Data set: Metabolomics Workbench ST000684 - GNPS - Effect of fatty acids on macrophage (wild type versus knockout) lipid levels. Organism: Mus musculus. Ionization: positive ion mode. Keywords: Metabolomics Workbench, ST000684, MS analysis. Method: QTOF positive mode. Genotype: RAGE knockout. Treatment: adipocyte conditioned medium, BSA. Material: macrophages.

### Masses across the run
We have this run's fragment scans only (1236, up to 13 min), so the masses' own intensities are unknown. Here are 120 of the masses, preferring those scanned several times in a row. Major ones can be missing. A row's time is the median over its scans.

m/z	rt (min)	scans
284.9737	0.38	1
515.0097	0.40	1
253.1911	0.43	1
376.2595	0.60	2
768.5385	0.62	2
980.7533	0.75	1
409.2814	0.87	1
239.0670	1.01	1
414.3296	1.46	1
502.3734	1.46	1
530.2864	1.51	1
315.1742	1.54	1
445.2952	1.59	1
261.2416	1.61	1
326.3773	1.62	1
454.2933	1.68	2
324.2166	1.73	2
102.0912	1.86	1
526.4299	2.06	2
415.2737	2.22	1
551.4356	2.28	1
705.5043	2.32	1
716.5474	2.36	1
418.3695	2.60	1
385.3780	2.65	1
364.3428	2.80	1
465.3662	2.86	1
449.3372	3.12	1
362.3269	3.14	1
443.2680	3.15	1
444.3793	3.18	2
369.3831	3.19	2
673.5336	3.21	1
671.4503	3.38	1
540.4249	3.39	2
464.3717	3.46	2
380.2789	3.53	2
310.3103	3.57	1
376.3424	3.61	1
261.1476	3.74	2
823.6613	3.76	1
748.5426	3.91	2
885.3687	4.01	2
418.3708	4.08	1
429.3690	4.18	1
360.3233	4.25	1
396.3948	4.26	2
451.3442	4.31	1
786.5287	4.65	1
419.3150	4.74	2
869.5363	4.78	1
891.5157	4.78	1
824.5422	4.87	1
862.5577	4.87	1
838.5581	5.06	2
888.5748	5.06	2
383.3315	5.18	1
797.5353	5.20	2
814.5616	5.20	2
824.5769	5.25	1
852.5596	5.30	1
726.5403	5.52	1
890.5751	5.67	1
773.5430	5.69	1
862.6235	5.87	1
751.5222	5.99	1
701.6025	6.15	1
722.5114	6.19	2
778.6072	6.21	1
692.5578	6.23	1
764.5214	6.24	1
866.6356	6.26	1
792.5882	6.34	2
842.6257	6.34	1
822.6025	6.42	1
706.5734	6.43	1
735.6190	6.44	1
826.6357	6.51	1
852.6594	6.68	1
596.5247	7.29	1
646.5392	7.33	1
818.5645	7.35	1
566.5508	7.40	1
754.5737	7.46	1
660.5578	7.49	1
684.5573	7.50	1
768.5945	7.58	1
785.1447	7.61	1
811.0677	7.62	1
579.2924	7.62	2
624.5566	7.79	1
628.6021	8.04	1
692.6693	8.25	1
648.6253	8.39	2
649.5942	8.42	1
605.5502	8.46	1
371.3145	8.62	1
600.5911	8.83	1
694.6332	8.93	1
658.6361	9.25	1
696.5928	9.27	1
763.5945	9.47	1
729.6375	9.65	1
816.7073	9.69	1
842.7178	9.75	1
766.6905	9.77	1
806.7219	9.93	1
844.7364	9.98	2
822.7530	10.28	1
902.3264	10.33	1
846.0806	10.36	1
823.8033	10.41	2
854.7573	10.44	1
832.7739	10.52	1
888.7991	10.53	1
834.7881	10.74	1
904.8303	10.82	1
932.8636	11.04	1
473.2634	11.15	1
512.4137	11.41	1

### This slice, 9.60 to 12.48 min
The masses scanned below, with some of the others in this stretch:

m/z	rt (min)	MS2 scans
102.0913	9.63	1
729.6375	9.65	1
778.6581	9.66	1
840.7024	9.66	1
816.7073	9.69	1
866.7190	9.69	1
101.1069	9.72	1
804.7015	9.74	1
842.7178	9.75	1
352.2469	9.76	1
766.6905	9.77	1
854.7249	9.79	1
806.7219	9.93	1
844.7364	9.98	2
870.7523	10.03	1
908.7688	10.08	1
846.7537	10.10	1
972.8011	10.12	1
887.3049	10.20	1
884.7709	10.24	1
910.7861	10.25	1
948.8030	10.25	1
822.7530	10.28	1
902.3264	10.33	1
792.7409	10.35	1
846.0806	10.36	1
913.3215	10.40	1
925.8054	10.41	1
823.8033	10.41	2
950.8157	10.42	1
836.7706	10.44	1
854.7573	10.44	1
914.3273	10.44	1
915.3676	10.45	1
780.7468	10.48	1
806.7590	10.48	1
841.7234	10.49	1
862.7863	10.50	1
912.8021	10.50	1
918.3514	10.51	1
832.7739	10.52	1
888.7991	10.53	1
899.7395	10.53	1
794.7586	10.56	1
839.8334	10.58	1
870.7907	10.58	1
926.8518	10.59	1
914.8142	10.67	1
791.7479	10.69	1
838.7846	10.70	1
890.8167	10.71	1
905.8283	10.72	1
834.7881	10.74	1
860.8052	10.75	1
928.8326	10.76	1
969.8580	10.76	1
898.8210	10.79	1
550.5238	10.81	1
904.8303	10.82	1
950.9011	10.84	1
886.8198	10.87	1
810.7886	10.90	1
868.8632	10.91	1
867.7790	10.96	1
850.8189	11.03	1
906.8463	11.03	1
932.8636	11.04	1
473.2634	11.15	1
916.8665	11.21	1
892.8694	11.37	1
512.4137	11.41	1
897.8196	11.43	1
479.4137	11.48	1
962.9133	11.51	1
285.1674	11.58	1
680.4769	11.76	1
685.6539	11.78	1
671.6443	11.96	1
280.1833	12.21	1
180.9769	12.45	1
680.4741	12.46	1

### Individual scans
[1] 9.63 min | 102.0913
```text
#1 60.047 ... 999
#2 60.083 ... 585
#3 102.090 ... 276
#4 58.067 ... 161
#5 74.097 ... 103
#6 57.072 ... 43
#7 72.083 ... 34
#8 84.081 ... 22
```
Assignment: Mass differences fit CO to 74.097. Tentative composition C5H12NO+.

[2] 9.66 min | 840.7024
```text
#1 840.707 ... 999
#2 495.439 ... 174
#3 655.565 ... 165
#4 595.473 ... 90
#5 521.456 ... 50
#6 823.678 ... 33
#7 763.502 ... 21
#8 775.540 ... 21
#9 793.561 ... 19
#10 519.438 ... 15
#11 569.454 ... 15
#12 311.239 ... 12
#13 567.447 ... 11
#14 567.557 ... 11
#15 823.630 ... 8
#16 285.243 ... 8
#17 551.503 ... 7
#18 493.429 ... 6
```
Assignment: Fragments: 655.565 C43H75O4+, 595.473 C39H63O4+, 495.439 C31H59O4+. Level 3: TG 50:6 | C53H90O6 | [M+NH4]+.

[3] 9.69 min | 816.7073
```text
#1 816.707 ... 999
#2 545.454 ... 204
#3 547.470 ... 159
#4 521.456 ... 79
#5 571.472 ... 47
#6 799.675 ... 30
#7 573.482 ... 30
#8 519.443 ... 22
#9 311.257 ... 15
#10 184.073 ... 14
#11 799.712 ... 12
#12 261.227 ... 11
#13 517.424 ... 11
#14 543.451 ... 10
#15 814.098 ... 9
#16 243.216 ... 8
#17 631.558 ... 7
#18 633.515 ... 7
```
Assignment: Fragment formulas: 571.472 C37H63O4+, 547.470 C35H63O4+, 545.454 C35H61O4+, 521.456 C33H61O4+. triacylglycerol; TG 48:4; C51H90O6; [M+NH4]+.

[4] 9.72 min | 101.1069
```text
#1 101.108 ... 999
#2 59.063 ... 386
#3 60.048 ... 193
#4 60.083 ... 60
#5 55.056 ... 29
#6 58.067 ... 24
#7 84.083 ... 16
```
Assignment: Ion C5H13N2+, likely [M+H]+ of C5H12N2; structure open.

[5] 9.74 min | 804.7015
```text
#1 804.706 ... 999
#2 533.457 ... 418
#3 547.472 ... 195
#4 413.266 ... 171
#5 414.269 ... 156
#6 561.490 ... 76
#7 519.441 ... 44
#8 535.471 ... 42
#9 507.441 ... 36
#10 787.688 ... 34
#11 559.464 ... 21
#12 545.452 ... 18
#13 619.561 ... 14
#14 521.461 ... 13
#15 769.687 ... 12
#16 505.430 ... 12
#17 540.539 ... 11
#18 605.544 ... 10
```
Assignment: Fragment formulas: 547.472 C35H63O4+, 533.457 C34H61O4+. Ion C50H94NO6+, likely [M+NH4]+ of C50H90O6; structure open. Likely class: Glycerolipids.

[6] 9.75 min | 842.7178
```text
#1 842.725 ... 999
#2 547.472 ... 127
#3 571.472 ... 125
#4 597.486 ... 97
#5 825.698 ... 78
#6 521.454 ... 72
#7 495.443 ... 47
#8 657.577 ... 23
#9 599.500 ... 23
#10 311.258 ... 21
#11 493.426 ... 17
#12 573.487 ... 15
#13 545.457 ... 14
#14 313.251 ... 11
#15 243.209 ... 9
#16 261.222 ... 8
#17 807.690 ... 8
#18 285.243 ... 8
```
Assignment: Assigned ions: 825.698 C53H93O6+, 597.486 C39H65O4+, 571.472 C37H63O4+, 547.472 C35H63O4+. The ion is C53H96NO6+. Likely class: Glycerolipids.

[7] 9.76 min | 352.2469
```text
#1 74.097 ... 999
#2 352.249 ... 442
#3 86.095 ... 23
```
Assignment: The ion is C20H34NO4+.

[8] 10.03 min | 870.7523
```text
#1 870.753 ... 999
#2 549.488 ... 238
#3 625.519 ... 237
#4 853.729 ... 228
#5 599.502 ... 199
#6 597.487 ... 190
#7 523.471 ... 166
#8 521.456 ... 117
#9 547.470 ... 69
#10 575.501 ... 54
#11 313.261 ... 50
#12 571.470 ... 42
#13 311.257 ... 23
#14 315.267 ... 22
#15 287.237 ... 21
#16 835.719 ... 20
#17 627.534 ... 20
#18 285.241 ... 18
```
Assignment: Fragment formulas: 853.729 C55H97O6+, 625.519 C41H69O4+, 549.488 C35H65O4+. The ion is C55H100NO6+. Likely class: Glycerolipids.

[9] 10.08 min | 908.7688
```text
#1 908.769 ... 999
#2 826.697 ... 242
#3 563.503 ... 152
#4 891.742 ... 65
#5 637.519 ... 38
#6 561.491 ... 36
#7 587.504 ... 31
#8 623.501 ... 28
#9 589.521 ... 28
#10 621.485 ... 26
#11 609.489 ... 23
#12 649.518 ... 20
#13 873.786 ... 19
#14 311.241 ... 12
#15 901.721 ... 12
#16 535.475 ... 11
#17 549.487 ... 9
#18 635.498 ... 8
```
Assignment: Mass differences fit NH3 to 891.742. Assigned product ions: 891.742 C58H99O6+, 637.519 C42H69O4+, 587.504 C38H67O4+, 563.503 C36H67O4+. The ion is C58H102NO6+.

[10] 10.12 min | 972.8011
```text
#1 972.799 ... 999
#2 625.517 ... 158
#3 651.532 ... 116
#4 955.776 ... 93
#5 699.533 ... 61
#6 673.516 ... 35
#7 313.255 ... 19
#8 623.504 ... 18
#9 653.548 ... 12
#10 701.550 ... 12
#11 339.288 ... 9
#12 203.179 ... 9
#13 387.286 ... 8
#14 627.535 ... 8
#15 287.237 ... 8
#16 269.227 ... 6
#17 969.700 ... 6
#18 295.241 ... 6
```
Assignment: Fragment formulas: 651.532 C43H71O4+, 625.517 C41H69O4+. [M+NH4]+ of TG 60:10, C63H102O6 (rule-based lipid annotation). Only the total of carbons and double bonds is known.

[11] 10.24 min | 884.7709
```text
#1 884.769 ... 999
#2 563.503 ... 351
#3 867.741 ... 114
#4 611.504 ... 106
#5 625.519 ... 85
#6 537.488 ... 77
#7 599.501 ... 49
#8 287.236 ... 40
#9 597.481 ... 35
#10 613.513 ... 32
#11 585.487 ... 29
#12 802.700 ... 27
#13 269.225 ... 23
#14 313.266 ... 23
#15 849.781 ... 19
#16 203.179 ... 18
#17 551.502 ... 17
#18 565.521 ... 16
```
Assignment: Fragment formulas: 867.741 C56H99O6+, 611.504 C40H67O4+, 563.503 C36H67O4+. Level 3: TG 53:5 | C56H98O6 | [M+NH4]+. Sum composition; the individual chains are not resolved.

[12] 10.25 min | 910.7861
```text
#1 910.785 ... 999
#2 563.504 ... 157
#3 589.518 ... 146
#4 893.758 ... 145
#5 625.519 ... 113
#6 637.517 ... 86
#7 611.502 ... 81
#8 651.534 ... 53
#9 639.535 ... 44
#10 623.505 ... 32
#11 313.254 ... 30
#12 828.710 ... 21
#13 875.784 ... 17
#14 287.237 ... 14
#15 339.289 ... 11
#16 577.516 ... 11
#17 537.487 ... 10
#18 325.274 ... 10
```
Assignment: Assigned ions: 893.758 C58H101O6+, 625.519 C41H69O4+, 589.518 C38H69O4+, 563.504 C36H67O4+. Level 3: TG 55:6 | C58H100O6 | [M+NH4]+. Sum composition; the individual chains are not resolved.

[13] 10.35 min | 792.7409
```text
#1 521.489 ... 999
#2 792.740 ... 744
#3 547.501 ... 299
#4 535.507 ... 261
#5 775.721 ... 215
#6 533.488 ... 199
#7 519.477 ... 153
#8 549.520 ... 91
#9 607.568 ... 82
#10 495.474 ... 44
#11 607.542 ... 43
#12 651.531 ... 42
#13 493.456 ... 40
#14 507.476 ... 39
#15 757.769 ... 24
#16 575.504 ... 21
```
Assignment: Fragment formulas: 549.520 C36H69O3+, 535.507 C35H67O3+, 521.489 C34H65O3+, 519.477 C34H63O3+. Tentative composition C50H98NO5+.

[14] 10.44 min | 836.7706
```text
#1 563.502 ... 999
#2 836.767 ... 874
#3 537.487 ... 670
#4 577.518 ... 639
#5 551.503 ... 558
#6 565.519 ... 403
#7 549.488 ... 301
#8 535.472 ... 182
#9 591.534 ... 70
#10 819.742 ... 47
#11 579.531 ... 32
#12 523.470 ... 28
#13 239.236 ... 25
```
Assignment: Assigned product ions: 563.502 C36H67O4+, 537.487 C34H65O4+. Level 3: TG 49:1 | C52H98O6 | [M+NH4]+. Only the total of carbons and double bonds is known.

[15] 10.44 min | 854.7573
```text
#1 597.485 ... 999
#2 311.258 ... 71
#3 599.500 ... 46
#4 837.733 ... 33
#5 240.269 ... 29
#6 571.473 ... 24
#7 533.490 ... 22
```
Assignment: The ion is C53H101NNaO5+. Another ion of the same compound would help confirm this.

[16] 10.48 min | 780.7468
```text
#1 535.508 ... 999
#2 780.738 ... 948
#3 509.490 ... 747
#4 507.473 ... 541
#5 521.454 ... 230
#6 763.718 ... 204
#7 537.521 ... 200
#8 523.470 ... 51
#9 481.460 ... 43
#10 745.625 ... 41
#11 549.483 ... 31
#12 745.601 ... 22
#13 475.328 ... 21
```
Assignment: Fragment formulas: 535.508 C35H67O3+, 509.490 C33H65O3+. Ion C49H98NO5+, likely [M+NH4]+ of C49H94O5; structure open.

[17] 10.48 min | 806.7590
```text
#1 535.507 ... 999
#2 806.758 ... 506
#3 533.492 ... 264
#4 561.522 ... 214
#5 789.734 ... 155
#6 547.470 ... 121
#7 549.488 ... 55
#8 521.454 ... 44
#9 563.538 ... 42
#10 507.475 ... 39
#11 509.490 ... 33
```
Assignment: Assigned ions: 789.734 C51H97O5+, 561.522 C37H69O3+, 549.488 C35H65O4+, 535.507 C35H67O3+, 533.492 C35H65O3+, 521.454 C33H61O4+. Tentative composition C51H100NO5+.

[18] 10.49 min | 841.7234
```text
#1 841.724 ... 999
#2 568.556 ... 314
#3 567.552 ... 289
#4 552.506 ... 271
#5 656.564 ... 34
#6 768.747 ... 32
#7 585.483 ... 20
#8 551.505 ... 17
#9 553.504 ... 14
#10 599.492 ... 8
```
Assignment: Comes out with scan 14, and the two masses fit one molecule, C52H98O6, as [M+NH4]+ there and [M+Na]+ here. The ion is then C52H98NaO6+.

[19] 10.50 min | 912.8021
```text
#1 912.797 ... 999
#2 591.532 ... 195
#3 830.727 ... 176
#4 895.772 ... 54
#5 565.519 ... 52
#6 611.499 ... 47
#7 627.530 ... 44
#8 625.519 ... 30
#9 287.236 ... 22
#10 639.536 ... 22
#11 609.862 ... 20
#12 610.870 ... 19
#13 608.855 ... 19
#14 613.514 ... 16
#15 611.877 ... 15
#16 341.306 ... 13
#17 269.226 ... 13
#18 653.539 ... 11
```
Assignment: Assigned ions: 895.772 C58H103O6+, 591.532 C38H71O4+. triacylglycerol; TG 55:5; C58H102O6; [M+NH4]+.

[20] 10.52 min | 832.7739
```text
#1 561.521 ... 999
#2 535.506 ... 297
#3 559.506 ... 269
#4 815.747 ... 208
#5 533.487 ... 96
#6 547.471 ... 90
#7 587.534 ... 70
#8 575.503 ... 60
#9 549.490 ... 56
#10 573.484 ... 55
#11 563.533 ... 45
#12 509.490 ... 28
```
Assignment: Assigned product ions: 561.521 C37H69O3+, 559.506 C37H67O3+, 535.506 C35H67O3+. Tentative composition C53H102NO5+.

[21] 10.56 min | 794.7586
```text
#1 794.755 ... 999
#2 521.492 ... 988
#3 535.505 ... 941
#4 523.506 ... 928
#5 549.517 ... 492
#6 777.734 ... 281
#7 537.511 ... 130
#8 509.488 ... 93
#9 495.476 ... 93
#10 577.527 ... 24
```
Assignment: Fragments: 777.734 C50H97O5+, 535.505 C35H67O3+, 523.506 C34H67O3+, 521.492 C34H65O3+. Ion C50H100NO5+, likely [M+NH4]+ of C50H96O5; structure open. Likely class: Glycerolipids.

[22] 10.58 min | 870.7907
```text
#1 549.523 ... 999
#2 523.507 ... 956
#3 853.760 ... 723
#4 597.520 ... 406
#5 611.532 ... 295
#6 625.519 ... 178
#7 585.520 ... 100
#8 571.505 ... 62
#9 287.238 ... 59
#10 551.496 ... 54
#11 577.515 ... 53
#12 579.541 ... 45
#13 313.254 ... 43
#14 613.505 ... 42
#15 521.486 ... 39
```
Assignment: Fragments: 853.760 C56H101O5+, 597.520 C40H69O3+, 549.523 C36H69O3+, 523.507 C34H67O3+. Ion C56H104NO5+, likely [M+NH4]+ of C56H100O5; structure open. Likely class: Glycerolipids.

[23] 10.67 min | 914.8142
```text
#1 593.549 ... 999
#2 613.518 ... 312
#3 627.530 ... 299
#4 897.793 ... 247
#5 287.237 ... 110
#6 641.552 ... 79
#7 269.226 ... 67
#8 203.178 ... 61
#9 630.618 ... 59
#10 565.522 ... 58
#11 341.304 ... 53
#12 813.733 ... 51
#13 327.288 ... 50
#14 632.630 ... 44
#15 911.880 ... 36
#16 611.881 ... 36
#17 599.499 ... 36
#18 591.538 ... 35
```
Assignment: Fragment formulas: 613.518 C40H69O4+, 593.549 C38H73O4+. triacylglycerol; TG 55:4; C58H104O6; [M+NH4]+. Only the total of carbons and double bonds is known.

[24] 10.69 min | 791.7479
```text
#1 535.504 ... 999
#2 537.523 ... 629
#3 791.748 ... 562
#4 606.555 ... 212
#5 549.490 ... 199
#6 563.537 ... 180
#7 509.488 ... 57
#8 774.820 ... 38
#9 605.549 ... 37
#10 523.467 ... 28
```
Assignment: Ion C51H99O5+, likely [M+H]+ of C51H98O5; structure open. Likely class: Glycerolipids.

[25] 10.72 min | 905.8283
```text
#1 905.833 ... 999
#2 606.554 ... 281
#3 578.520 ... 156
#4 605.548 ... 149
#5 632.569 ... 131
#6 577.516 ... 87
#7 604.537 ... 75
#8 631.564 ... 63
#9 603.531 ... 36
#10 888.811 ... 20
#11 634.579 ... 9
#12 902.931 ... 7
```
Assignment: Tentative composition C57H110NO6+.

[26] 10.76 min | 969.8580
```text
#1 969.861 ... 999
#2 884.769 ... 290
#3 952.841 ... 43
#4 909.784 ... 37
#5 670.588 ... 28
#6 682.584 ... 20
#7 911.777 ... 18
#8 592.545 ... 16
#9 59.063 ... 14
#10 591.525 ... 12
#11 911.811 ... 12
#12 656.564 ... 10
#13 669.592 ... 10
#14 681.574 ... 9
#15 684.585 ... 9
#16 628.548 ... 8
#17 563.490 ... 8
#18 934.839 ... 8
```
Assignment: The ion is C61H113N2O6+. Another ion of the same compound would help confirm this.

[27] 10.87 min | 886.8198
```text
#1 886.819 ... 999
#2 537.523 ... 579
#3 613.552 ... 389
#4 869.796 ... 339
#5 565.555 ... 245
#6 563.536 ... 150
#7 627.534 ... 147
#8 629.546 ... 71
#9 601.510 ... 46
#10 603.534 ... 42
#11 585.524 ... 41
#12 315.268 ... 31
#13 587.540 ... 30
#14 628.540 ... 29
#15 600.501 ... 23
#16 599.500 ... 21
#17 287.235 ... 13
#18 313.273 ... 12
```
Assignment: Fragments: 869.796 C57H105O5+, 613.552 C41H73O3+, 537.523 C35H69O3+. Tentative composition C57H108NO5+.

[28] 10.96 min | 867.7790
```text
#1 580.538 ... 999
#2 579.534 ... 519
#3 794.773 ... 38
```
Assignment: Tentative composition C55H104NaO5+.

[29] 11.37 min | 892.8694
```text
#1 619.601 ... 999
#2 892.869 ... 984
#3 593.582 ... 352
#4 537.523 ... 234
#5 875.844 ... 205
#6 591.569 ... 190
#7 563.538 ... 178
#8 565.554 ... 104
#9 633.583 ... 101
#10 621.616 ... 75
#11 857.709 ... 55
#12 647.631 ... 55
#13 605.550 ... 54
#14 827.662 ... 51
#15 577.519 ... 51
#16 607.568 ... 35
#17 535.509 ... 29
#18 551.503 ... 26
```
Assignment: Assigned product ions: 647.631 C43H83O3+, 619.601 C41H79O3+, 593.582 C39H77O3+, 591.569 C39H75O3+, 563.538 C37H71O3+, 537.523 C35H69O3+. Tentative: TG O-54:1 (C57H110O5, [M+NH4]+). Class: ether triacylglycerol.

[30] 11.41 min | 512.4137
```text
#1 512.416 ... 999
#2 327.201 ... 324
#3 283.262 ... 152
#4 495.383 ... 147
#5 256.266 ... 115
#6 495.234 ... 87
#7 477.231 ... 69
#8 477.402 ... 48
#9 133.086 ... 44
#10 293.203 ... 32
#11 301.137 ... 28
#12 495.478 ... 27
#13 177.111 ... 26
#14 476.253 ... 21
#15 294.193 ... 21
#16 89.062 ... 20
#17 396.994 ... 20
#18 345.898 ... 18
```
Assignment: Assigned product ions: 327.201 C14H31O8+, 177.111 C8H17O4+, 133.086 C6H13O3+. Ion C26H58NO8+, likely [M+NH4]+ of C26H54O8; structure open.

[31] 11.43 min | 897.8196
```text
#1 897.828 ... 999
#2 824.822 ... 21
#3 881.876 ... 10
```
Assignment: Appears at about the same time as scan 29, and together they fit one molecule, C57H110O5, as [M+NH4]+ there and [M+Na]+ here. So this ion is probably C57H110NaO5+.

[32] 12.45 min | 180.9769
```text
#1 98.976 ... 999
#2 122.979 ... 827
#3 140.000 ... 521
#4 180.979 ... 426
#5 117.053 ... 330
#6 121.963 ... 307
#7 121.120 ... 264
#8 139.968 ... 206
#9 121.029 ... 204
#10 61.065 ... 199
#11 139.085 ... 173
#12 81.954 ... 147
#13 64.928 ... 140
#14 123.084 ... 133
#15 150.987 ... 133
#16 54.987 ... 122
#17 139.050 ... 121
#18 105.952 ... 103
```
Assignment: Reads as inorganic or metal-containing ion.

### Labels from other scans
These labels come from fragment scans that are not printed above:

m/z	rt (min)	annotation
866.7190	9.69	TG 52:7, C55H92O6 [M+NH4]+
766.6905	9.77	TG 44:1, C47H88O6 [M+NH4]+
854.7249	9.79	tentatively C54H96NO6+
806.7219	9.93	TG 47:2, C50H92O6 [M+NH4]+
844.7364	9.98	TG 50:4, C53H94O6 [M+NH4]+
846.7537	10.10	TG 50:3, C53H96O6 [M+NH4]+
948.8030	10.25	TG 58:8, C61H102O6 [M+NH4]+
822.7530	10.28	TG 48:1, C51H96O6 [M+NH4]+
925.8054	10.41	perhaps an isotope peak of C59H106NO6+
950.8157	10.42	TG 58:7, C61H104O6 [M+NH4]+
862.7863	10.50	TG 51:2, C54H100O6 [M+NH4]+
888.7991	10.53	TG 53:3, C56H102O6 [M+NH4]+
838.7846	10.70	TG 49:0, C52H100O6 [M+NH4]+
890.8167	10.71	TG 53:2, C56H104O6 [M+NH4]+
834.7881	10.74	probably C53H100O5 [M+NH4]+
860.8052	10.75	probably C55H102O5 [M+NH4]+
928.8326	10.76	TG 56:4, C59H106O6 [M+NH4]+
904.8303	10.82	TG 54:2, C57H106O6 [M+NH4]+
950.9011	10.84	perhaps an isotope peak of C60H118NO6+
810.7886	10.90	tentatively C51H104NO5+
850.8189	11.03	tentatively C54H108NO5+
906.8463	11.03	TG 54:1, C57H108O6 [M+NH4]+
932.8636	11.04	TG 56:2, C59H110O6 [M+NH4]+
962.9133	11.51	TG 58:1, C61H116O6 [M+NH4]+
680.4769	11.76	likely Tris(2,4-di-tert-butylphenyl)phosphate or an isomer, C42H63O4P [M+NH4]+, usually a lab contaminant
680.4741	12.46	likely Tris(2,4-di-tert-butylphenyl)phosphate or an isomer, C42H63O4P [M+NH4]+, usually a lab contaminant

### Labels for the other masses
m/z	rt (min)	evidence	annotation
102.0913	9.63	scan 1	tentatively C5H12NO+
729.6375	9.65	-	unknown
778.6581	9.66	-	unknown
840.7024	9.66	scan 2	TG 50:6, C53H90O6 [M+NH4]+
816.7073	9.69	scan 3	TG 48:4, C51H90O6 [M+NH4]+
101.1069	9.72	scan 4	probably C5H12N2 [M+H]+
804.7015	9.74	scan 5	probably C50H90O6 [M+NH4]+
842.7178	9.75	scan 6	C53H96NO6+
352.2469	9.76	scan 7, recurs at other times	C20H34NO4+ (perhaps background, or a peak's tail)
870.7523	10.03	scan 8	C55H100NO6+
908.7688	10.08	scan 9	C58H102NO6+
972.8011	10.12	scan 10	TG 60:10, C63H102O6 [M+NH4]+
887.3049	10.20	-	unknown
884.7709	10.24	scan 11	TG 53:5, C56H98O6 [M+NH4]+
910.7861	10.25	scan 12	TG 55:6, C58H100O6 [M+NH4]+
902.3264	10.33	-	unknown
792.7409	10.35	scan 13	tentatively C50H98NO5+
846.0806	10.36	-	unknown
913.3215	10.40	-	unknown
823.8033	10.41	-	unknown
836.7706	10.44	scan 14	TG 49:1, C52H98O6 [M+NH4]+
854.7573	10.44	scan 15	probably C53H101NNaO5+
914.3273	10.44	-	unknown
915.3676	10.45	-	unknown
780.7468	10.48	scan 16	probably C49H94O5 [M+NH4]+
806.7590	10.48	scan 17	tentatively C51H100NO5+
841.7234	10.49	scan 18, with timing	probably [M+Na]+ of the molecule that gives 836.7706 (TG 49:1)
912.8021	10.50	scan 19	TG 55:5, C58H102O6 [M+NH4]+
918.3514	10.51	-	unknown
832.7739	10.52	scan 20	tentatively C53H102NO5+
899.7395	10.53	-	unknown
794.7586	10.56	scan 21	probably C50H96O5 [M+NH4]+
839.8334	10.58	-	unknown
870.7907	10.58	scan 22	probably C56H100O5 [M+NH4]+
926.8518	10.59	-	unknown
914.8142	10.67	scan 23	TG 55:4, C58H104O6 [M+NH4]+
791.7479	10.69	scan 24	probably C51H98O5 [M+H]+
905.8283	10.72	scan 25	perhaps an isotope peak of C57H110NO6+
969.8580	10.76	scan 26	probably C61H113N2O6+
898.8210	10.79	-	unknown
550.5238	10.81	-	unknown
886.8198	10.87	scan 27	tentatively C57H108NO5+
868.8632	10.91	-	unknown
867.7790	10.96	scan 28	tentatively C55H104NaO5+
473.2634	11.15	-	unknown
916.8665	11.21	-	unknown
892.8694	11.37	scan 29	tentatively TG O-54:1 or an isomer, C57H110O5 [M+NH4]+
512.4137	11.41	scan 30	probably C26H54O8 [M+NH4]+
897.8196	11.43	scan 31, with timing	probably [M+Na]+ of the molecule that gives 892.8694 (tentatively TG O-54:1 or an isomer)
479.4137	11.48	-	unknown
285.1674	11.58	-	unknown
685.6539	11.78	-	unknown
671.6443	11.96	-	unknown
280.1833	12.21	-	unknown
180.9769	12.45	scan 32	probably an inorganic or metal-containing ion

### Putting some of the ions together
- At 10.44 min, 2 masses probably come from one molecule, TG 49:1 (C52H98O6): 836.7706 [M+NH4]+ and 841.7234 [M+Na]+.
- At 11.37 min, 2 masses probably come from one molecule, tentatively TG O-54:1 or an isomer (C57H110O5): 892.8694 [M+NH4]+ and 897.8196 [M+Na]+.